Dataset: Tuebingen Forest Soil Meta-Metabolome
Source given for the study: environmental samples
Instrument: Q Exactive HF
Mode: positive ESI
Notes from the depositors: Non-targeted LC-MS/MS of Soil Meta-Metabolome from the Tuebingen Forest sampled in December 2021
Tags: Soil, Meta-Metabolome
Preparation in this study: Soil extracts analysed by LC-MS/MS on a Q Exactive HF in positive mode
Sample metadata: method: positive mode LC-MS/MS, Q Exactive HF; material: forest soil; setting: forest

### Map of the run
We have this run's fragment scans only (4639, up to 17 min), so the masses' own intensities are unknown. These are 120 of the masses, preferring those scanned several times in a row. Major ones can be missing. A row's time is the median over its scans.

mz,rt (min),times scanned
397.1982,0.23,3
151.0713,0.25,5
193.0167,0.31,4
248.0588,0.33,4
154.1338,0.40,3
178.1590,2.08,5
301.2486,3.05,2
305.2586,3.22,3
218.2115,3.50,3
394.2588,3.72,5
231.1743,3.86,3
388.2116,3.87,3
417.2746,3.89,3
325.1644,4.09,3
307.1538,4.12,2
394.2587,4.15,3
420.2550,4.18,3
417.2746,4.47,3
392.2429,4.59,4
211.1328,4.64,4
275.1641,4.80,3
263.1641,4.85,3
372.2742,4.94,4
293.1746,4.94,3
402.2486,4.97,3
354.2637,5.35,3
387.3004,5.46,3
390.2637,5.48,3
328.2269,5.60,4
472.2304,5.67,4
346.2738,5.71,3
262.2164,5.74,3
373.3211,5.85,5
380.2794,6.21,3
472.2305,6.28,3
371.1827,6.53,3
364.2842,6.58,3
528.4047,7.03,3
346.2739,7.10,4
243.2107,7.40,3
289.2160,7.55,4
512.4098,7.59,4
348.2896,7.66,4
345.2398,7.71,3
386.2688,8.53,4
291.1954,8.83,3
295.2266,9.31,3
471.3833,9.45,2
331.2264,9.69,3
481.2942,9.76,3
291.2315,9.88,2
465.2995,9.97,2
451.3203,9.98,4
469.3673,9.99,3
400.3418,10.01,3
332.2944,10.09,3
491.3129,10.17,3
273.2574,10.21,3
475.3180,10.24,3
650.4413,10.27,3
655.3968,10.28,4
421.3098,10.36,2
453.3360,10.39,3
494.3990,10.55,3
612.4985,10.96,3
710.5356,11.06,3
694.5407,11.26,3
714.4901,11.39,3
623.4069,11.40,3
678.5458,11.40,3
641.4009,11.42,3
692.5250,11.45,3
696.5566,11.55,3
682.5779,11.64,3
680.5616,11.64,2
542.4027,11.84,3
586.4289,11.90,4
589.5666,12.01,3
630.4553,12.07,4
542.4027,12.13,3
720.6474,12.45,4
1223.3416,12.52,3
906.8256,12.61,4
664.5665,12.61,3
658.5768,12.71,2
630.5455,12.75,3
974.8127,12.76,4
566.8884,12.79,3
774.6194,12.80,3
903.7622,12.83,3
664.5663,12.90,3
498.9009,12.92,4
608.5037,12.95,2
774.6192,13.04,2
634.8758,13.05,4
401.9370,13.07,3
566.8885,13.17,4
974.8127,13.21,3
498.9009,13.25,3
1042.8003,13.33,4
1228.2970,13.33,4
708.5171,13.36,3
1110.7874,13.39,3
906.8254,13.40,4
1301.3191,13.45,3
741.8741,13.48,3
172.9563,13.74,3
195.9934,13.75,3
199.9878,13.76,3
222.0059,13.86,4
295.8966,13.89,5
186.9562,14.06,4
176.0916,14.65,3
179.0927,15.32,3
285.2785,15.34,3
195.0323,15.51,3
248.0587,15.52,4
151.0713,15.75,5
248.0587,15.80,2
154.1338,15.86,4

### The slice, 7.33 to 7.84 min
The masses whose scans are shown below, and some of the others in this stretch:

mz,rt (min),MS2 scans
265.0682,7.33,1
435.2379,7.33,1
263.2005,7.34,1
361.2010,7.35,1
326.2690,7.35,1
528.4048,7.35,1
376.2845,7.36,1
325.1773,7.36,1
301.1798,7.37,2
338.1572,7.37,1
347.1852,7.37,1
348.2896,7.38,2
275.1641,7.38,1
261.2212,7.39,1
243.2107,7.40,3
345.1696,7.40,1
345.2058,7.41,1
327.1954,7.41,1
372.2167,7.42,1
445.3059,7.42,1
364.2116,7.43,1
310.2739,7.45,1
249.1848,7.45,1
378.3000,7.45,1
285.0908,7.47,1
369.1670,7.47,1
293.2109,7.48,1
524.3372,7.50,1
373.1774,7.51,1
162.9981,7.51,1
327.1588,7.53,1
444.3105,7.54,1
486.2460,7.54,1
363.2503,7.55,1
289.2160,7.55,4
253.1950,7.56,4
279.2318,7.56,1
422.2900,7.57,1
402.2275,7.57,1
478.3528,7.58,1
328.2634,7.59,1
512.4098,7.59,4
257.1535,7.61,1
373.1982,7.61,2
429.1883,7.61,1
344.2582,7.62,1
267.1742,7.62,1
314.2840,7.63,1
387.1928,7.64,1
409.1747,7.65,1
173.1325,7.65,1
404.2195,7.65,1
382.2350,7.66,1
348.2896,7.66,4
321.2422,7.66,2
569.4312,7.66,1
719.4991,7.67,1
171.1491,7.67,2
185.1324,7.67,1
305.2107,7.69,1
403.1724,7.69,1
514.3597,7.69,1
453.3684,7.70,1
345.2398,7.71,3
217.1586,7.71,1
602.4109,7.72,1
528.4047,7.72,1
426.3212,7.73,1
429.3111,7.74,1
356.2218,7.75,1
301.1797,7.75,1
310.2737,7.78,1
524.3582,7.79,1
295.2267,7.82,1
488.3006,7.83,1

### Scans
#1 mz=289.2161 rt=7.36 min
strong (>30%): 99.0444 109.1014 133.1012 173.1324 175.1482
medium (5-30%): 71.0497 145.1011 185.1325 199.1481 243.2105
The ion is C19H29O2+. Confidence 1.00.
Assigned peaks:
  71.0497 = C4H7O+
  99.0444 = C5H7O2+ loss of C14H22
  109.1014 = C8H13+ loss of C11H16O2
  175.1482 = C13H19+ loss of C6H10O2
  185.1325 = C14H17+ loss of C5H12O2
  199.1481 = C15H19+ loss of C4H10O2
  243.2105 = C18H27+ loss of CH2O2

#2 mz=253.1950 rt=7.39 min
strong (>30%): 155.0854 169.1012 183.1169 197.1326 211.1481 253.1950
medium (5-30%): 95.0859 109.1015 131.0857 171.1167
The ion is C19H25+. Confidence 1.00.
Assigned peaks:
  95.0859 = C7H11+ loss of C12H14
  109.1015 = C8H13+ loss of C11H12
  155.0854 = C12H11+ loss of C7H14
  169.1012 = C13H13+ loss of C6H12
  171.1167 = C13H15+ loss of C6H10
  183.1169 = C14H15+ loss of C5H10
  197.1326 = C15H17+ loss of C4H8
  211.1481 = C16H19+ loss of C3H6
  253.1950 = C19H25+ (precursor)

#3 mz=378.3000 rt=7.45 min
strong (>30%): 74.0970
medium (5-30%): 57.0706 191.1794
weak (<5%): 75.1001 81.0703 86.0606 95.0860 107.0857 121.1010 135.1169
The ion is C23H40NO3+. Confidence 0.97.
Assigned peaks:
  57.0706 = C4H9+
  107.0857 = C8H11+
  191.1794 = C14H23+ loss of C9H17NO3

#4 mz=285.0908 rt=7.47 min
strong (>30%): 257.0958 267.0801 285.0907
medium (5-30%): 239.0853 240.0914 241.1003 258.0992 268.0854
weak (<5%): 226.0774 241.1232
Likely formula C20H12O2 ([M+H]+, ion C20H13O2+). Confidence 0.80.
Assigned peaks:
  239.0853 = C19H11+ loss of CH2O2
  257.0958 = C19H13O+ loss of CO
  267.0801 = C20H11O+ loss of H2O
  285.0907 = C20H13O2+ (precursor)
Possible structures for C20H12O2 [M+H]+ (probability):
  C1=CC23OC2C2OC2c2c3c(c3cccc4cccc2c43)=C1, p=0.20
  other, p=0.80

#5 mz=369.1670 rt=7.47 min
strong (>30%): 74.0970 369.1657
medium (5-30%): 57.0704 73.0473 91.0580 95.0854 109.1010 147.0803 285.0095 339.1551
The ion is C20H26NaO5+. Another ion of the same compound would help confirm this.

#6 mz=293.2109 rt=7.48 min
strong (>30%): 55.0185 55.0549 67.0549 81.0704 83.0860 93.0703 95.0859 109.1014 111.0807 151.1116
The ion is C18H29O3+. Confidence 1.00.
Assigned peaks:
  55.0185 = C3H3O+
  55.0549 = C4H7+
  67.0549 = C5H7+
  81.0704 = C6H9+
  83.0860 = C6H11+
  93.0703 = C7H9+
  95.0859 = C7H11+ loss of C11H18O3
  109.1014 = C8H13+ loss of C10H16O3
  111.0807 = C7H11O+ loss of C11H18O2
  151.1116 = C10H15O+ loss of C8H14O2

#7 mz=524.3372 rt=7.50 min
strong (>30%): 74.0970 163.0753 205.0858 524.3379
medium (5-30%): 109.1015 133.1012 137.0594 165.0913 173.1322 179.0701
Small ions: 165.0913 C10H13O2+, 109.1015 C8H13+, 74.0970 C4H12N+.

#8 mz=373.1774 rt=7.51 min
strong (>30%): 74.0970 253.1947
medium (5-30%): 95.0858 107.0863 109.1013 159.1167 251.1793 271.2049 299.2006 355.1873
Likely formula C20H30O4 ([M+K]+, ion C20H30KO4+). Another ion of the same compound would help confirm this. Confidence 0.90.
Assigned peaks:
  95.0858 = C7H11+
  107.0863 = C8H11+
  109.1013 = C8H13+
  251.1793 = C19H23+
  253.1947 = C19H25+
  299.2006 = C20H27O2+

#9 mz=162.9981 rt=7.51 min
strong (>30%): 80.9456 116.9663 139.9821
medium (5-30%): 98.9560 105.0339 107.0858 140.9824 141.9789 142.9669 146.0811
Reads as inorganic or metal-containing ion. Confidence 0.80.

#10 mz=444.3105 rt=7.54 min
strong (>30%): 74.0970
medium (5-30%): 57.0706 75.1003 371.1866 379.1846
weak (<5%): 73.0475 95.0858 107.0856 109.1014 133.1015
The ion is C27H42NO4+. Confidence 0.98.
Assigned peaks:
  57.0706 = C4H9+
  107.0856 = C8H11+
  109.1014 = C8H13+

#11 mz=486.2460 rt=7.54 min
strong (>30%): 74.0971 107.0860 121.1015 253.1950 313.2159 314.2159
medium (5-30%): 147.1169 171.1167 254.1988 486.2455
Small ions: 171.1167 C13H15+, 107.0860 C8H11+.

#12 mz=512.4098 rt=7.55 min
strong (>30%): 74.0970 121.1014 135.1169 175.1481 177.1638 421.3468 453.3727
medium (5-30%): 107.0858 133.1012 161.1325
Best ion formula, uncertain: C33H54NO3+. Confidence 0.84.
Assigned peaks:
  74.0970 = C4H12N+
  107.0858 = C8H11+
  161.1325 = C12H17+
  175.1481 = C13H19+
  177.1638 = C13H21+
  421.3468 = C30H45O+ loss of C3H9NO2
  453.3727 = C31H49O2+ loss of C2H5NO

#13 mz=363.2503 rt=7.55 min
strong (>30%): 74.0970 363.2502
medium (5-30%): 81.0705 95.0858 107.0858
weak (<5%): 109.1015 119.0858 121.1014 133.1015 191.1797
Likely formula C20H36O4 ([M+Na]+, ion C20H36NaO4+). This scan alone may not settle the call. Confidence 0.87.
Assigned peaks:
  81.0705 = C6H9+
  95.0858 = C7H11+
  107.0858 = C8H11+
  109.1015 = C8H13+
  119.0858 = C9H11+
  191.1797 = C14H23+ loss of C6H13NaO4
  363.2502 = C20H36NaO4+ (precursor)

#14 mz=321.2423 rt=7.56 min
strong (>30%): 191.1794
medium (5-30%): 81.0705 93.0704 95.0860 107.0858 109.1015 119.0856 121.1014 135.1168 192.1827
Likely formula C20H32O3 ([M+H]+, ion C20H33O3+). Confidence 0.79.
Assigned peaks:
  81.0705 = C6H9+
  93.0704 = C7H9+
  95.0860 = C7H11+
  107.0858 = C8H11+
  109.1015 = C8H13+
  119.0856 = C9H11+
  191.1794 = C14H23+ loss of C6H10O3

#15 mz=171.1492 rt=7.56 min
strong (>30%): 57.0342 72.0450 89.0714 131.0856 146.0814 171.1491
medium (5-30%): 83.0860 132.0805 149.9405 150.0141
Likely formula C9H18N2O ([M+H]+, ion C9H19N2O+). Confidence 0.80.
Assigned peaks:
  57.0342 = C3H5O+ loss of C6H14N2
  72.0450 = C3H6NO+ loss of C6H13N
  83.0860 = C6H11+ loss of C3H8N2O
  89.0714 = C3H9N2O+ loss of C6H10
  171.1491 = C9H19N2O+ (precursor)

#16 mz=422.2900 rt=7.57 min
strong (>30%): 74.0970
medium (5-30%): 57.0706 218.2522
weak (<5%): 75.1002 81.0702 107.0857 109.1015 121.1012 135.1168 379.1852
Best ion formula, uncertain: C24H40NO5+. This scan alone may not settle the call. Confidence 0.77.
Assigned peaks:
  57.0706 = C4H9+

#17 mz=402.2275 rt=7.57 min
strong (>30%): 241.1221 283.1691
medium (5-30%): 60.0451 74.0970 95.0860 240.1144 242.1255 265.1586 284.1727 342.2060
Likely formula C23H31NO5 ([M+H]+, ion C23H32NO5+). Confidence 0.77.
Assigned peaks:
  60.0451 = C2H6NO+
  74.0970 = C4H12N+
  95.0860 = C7H11+
  241.1221 = C16H17O2+ loss of C7H15NO3
  265.1586 = C19H21O+ loss of C4H11NO4
  283.1691 = C19H23O2+ loss of C4H9NO3
  342.2060 = C21H28NO3+ loss of C2H4O2

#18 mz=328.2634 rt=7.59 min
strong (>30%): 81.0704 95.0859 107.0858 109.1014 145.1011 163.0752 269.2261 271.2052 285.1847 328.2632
The ion is C22H34NO+. Another ion of the same compound would help confirm this. Confidence 0.96.
Assigned peaks:
  81.0704 = C6H9+
  95.0859 = C7H11+
  107.0858 = C8H11+
  109.1014 = C8H13+
  269.2261 = C20H29+ loss of C2H5NO
  271.2052 = C19H27O+ loss of C3H7N
  328.2632 = C22H34NO+ (precursor)

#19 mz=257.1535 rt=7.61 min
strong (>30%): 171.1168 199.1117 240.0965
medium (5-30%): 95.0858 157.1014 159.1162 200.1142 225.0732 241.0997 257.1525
The ion is C17H21O2+. Confidence 0.97.
Assigned peaks:
  95.0858 = C7H11+ loss of C10H10O2
  157.1014 = C12H13+ loss of C5H8O2
  171.1168 = C13H15+ loss of C4H6O2
  199.1117 = C14H15O+ loss of C3H6O
  257.1525 = C17H21O2+ (precursor)

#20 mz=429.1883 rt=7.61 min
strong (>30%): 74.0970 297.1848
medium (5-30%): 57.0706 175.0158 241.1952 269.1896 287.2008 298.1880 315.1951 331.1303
Best ion formula, uncertain: C22H30NaO7+. This scan alone may not settle the call. Confidence 0.80.
Assigned peaks:
  57.0706 = C4H9+
  241.1952 = C18H25+ loss of C4H5NaO7
  269.1896 = C19H25O+ loss of C3H5NaO6
  287.2008 = C19H27O2+ loss of C3H3NaO5
  297.1848 = C20H25O2+ loss of C2H5NaO5
  315.1951 = C20H27O3+ loss of C2H3NaO4

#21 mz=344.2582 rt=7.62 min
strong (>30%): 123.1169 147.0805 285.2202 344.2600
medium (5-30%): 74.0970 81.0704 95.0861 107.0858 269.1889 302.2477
Likely formula C22H33NO2 ([M+H]+, ion C22H34NO2+). Confidence 0.76.
Assigned peaks:
  74.0970 = C4H12N+
  81.0704 = C6H9+
  95.0861 = C7H11+
  107.0858 = C8H11+
  147.0805 = C10H11O+ loss of C12H23NO
  302.2477 = C20H32NO+ loss of C2H2O
  344.2600 = C22H34NO2+ (precursor)

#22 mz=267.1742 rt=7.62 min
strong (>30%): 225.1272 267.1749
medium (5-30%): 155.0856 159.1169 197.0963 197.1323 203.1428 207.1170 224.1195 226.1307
The ion is C19H23O+. Confidence 1.00.
Assigned peaks:
  155.0856 = C12H11+ loss of C7H12O
  197.0963 = C14H13O+ loss of C5H10
  197.1323 = C15H17+ loss of C4H6O
  203.1428 = C14H19O+ loss of C5H4
  207.1170 = C16H15+ loss of C3H8O
  224.1195 = C16H16O+•
  225.1272 = C16H17O+ loss of C3H6
  267.1749 = C19H23O+ (precursor)

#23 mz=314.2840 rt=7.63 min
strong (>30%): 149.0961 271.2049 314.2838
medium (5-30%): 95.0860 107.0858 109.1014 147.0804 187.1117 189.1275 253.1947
Best ion formula, uncertain: C22H36N+. Another ion of the same compound would help confirm this.

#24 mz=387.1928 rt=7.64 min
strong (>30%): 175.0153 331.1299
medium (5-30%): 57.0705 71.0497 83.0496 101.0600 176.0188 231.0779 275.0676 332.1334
Best ion formula, uncertain: C21H27N2O5+. Confidence 0.75.
Assigned peaks:
  57.0705 = C4H9+
  71.0497 = C4H7O+
  83.0496 = C5H7O+
  101.0600 = C5H9O2+
  275.0676 = C13H11N2O5+ loss of C8H16
  331.1299 = C17H19N2O5+ loss of C4H8

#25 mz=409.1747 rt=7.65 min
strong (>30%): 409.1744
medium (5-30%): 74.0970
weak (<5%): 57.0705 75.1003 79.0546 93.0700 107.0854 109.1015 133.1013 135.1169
Best ion formula, uncertain: C21H26N2NaO5+. Another ion of the same compound would help confirm this. Confidence 0.64.
Assigned peaks:
  57.0705 = C4H9+
  74.0970 = C4H12N+
  409.1744 = C21H26N2NaO5+ (precursor)

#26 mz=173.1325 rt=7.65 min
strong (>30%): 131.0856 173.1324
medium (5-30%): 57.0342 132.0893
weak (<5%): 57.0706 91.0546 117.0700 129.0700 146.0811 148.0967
The ion is C13H17+. Confidence 0.97.

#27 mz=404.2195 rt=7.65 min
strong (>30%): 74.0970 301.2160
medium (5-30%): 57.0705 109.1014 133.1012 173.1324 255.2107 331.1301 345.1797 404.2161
Small ions: 109.1014 C8H13+, 74.0970 C4H12N+.

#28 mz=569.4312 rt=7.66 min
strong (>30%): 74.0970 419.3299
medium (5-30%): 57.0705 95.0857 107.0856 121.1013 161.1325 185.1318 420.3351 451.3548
The ion is C35H57N2O4+. Another ion of the same compound would help confirm this. Confidence 0.90.
Assigned peaks:
  57.0705 = C4H9+
  74.0970 = C4H12N+
  95.0857 = C7H11+
  107.0856 = C8H11+
  161.1325 = C12H17+
  451.3548 = C26H47N2O4+ loss of C9H10

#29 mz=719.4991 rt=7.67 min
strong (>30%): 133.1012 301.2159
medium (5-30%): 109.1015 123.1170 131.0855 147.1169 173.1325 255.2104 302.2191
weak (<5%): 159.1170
Small ions: 109.1015 C8H13+.

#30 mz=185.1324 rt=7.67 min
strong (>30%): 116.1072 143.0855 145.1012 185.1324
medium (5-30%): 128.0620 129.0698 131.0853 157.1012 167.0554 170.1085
The ion is C14H17+. Confidence 0.97.
Assigned peaks:
  128.0620 = C10H8+•
  129.0698 = C10H9+ loss of C4H8
  143.0855 = C11H11+ loss of C3H6
  157.1012 = C12H13+ loss of C2H4
  170.1085 = C13H14+•
  185.1324 = C14H17+ (precursor)

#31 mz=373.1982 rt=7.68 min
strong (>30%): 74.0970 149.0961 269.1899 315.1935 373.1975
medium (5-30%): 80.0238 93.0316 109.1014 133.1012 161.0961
Best ion formula, uncertain: C20H30NaO5+. Confidence 0.60.
Assigned peaks:
  93.0316 = C4H6NaO+
  109.1014 = C8H13+
  149.0961 = C10H13O+
  161.0961 = C11H13O+
  269.1899 = C19H25O+
  315.1935 = C18H28NaO3+ loss of C2H2O2
  373.1975 = C20H30NaO5+ (precursor)

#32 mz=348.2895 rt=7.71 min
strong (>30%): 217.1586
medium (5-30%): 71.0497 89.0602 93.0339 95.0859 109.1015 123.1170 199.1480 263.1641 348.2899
The ion is C22H38NO2+. Confidence 0.99.
Assigned peaks:
  71.0497 = C4H7O+
  93.0339 = C6H5O+
  95.0859 = C7H11+
  109.1015 = C8H13+
  217.1586 = C15H21O+ loss of C7H17NO
  348.2899 = C22H38NO2+ (precursor)

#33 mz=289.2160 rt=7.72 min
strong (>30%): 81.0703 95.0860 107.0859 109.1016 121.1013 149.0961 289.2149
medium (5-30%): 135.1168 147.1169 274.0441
The ion is C19H29O2+. Confidence 1.00.
Assigned peaks:
  81.0703 = C6H9+
  95.0860 = C7H11+ loss of C12H18O2
  107.0859 = C8H11+ loss of C11H18O2
  109.1016 = C8H13+ loss of C11H16O2
  149.0961 = C10H13O+ loss of C9H16O
  289.2149 = C19H29O2+ (precursor)

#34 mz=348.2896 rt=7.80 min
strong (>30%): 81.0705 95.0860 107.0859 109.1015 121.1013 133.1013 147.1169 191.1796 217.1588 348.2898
The ion is C22H38NO2+. Confidence 0.99.
Assigned peaks:
  81.0705 = C6H9+
  95.0860 = C7H11+
  107.0859 = C8H11+
  109.1015 = C8H13+
  191.1796 = C14H23+ loss of C8H15NO2
  217.1588 = C15H21O+ loss of C7H17NO
  348.2898 = C22H38NO2+ (precursor)

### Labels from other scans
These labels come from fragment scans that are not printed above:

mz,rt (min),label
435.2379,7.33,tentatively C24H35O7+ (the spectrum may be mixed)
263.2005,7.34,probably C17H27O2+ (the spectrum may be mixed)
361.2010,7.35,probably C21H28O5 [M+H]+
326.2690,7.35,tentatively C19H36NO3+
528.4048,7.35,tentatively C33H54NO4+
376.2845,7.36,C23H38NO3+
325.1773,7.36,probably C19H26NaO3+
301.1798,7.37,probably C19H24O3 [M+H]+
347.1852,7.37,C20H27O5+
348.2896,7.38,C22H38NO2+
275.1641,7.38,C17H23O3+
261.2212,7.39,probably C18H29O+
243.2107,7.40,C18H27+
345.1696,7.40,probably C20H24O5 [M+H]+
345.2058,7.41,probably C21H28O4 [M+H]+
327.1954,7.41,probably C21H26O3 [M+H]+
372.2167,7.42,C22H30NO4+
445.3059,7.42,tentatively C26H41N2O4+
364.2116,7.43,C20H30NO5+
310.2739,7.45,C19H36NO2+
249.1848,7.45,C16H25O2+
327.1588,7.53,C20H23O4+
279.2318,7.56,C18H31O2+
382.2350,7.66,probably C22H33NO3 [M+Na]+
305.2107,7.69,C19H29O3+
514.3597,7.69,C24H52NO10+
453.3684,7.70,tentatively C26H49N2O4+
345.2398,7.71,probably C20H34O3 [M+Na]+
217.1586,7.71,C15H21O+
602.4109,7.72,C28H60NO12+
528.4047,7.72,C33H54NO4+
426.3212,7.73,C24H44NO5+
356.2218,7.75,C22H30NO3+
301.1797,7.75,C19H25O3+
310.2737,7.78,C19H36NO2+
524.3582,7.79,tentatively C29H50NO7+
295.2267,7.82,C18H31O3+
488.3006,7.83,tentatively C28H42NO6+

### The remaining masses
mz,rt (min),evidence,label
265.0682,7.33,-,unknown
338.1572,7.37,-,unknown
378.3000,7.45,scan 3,C23H40NO3+
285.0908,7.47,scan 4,probably C20H12O2 [M+H]+
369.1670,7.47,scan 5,probably C20H26NaO5+
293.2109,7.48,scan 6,C18H29O3+
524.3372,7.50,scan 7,unknown
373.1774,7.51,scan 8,probably C20H30O4 [M+K]+
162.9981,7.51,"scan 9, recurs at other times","probably an inorganic or metal-containing ion (perhaps background, or a peak's tail)"
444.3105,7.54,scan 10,C27H42NO4+
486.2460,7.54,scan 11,unknown
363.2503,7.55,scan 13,probably C20H36O4 [M+Na]+
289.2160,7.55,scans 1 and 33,C19H29O2+
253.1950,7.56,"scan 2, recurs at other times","C19H25+ (perhaps background, or a peak's tail)"
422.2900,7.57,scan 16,tentatively C24H40NO5+
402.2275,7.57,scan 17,probably C23H31NO5 [M+H]+
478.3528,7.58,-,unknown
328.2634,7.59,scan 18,probably C22H34NO+
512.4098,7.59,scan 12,tentatively C33H54NO3+
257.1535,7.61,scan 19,C17H21O2+
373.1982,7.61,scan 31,tentatively C20H30NaO5+
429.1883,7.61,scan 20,tentatively C22H30NaO7+
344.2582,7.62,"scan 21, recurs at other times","probably C22H33NO2 [M+H]+ (perhaps background, or a peak's tail)"
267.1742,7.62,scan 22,C19H23O+
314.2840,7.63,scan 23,tentatively C22H36N+
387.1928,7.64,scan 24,tentatively C21H27N2O5+
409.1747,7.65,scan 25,tentatively C21H26N2NaO5+
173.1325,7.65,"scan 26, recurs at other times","C13H17+ (perhaps background, or a peak's tail)"
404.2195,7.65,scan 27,unknown
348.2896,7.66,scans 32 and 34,C22H38NO2+
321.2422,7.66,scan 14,probably C20H32O3 [M+H]+
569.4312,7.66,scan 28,probably C35H57N2O4+
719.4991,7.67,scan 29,unknown
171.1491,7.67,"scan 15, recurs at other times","probably C9H18N2O [M+H]+ (perhaps background, or a peak's tail)"
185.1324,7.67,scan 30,C14H17+
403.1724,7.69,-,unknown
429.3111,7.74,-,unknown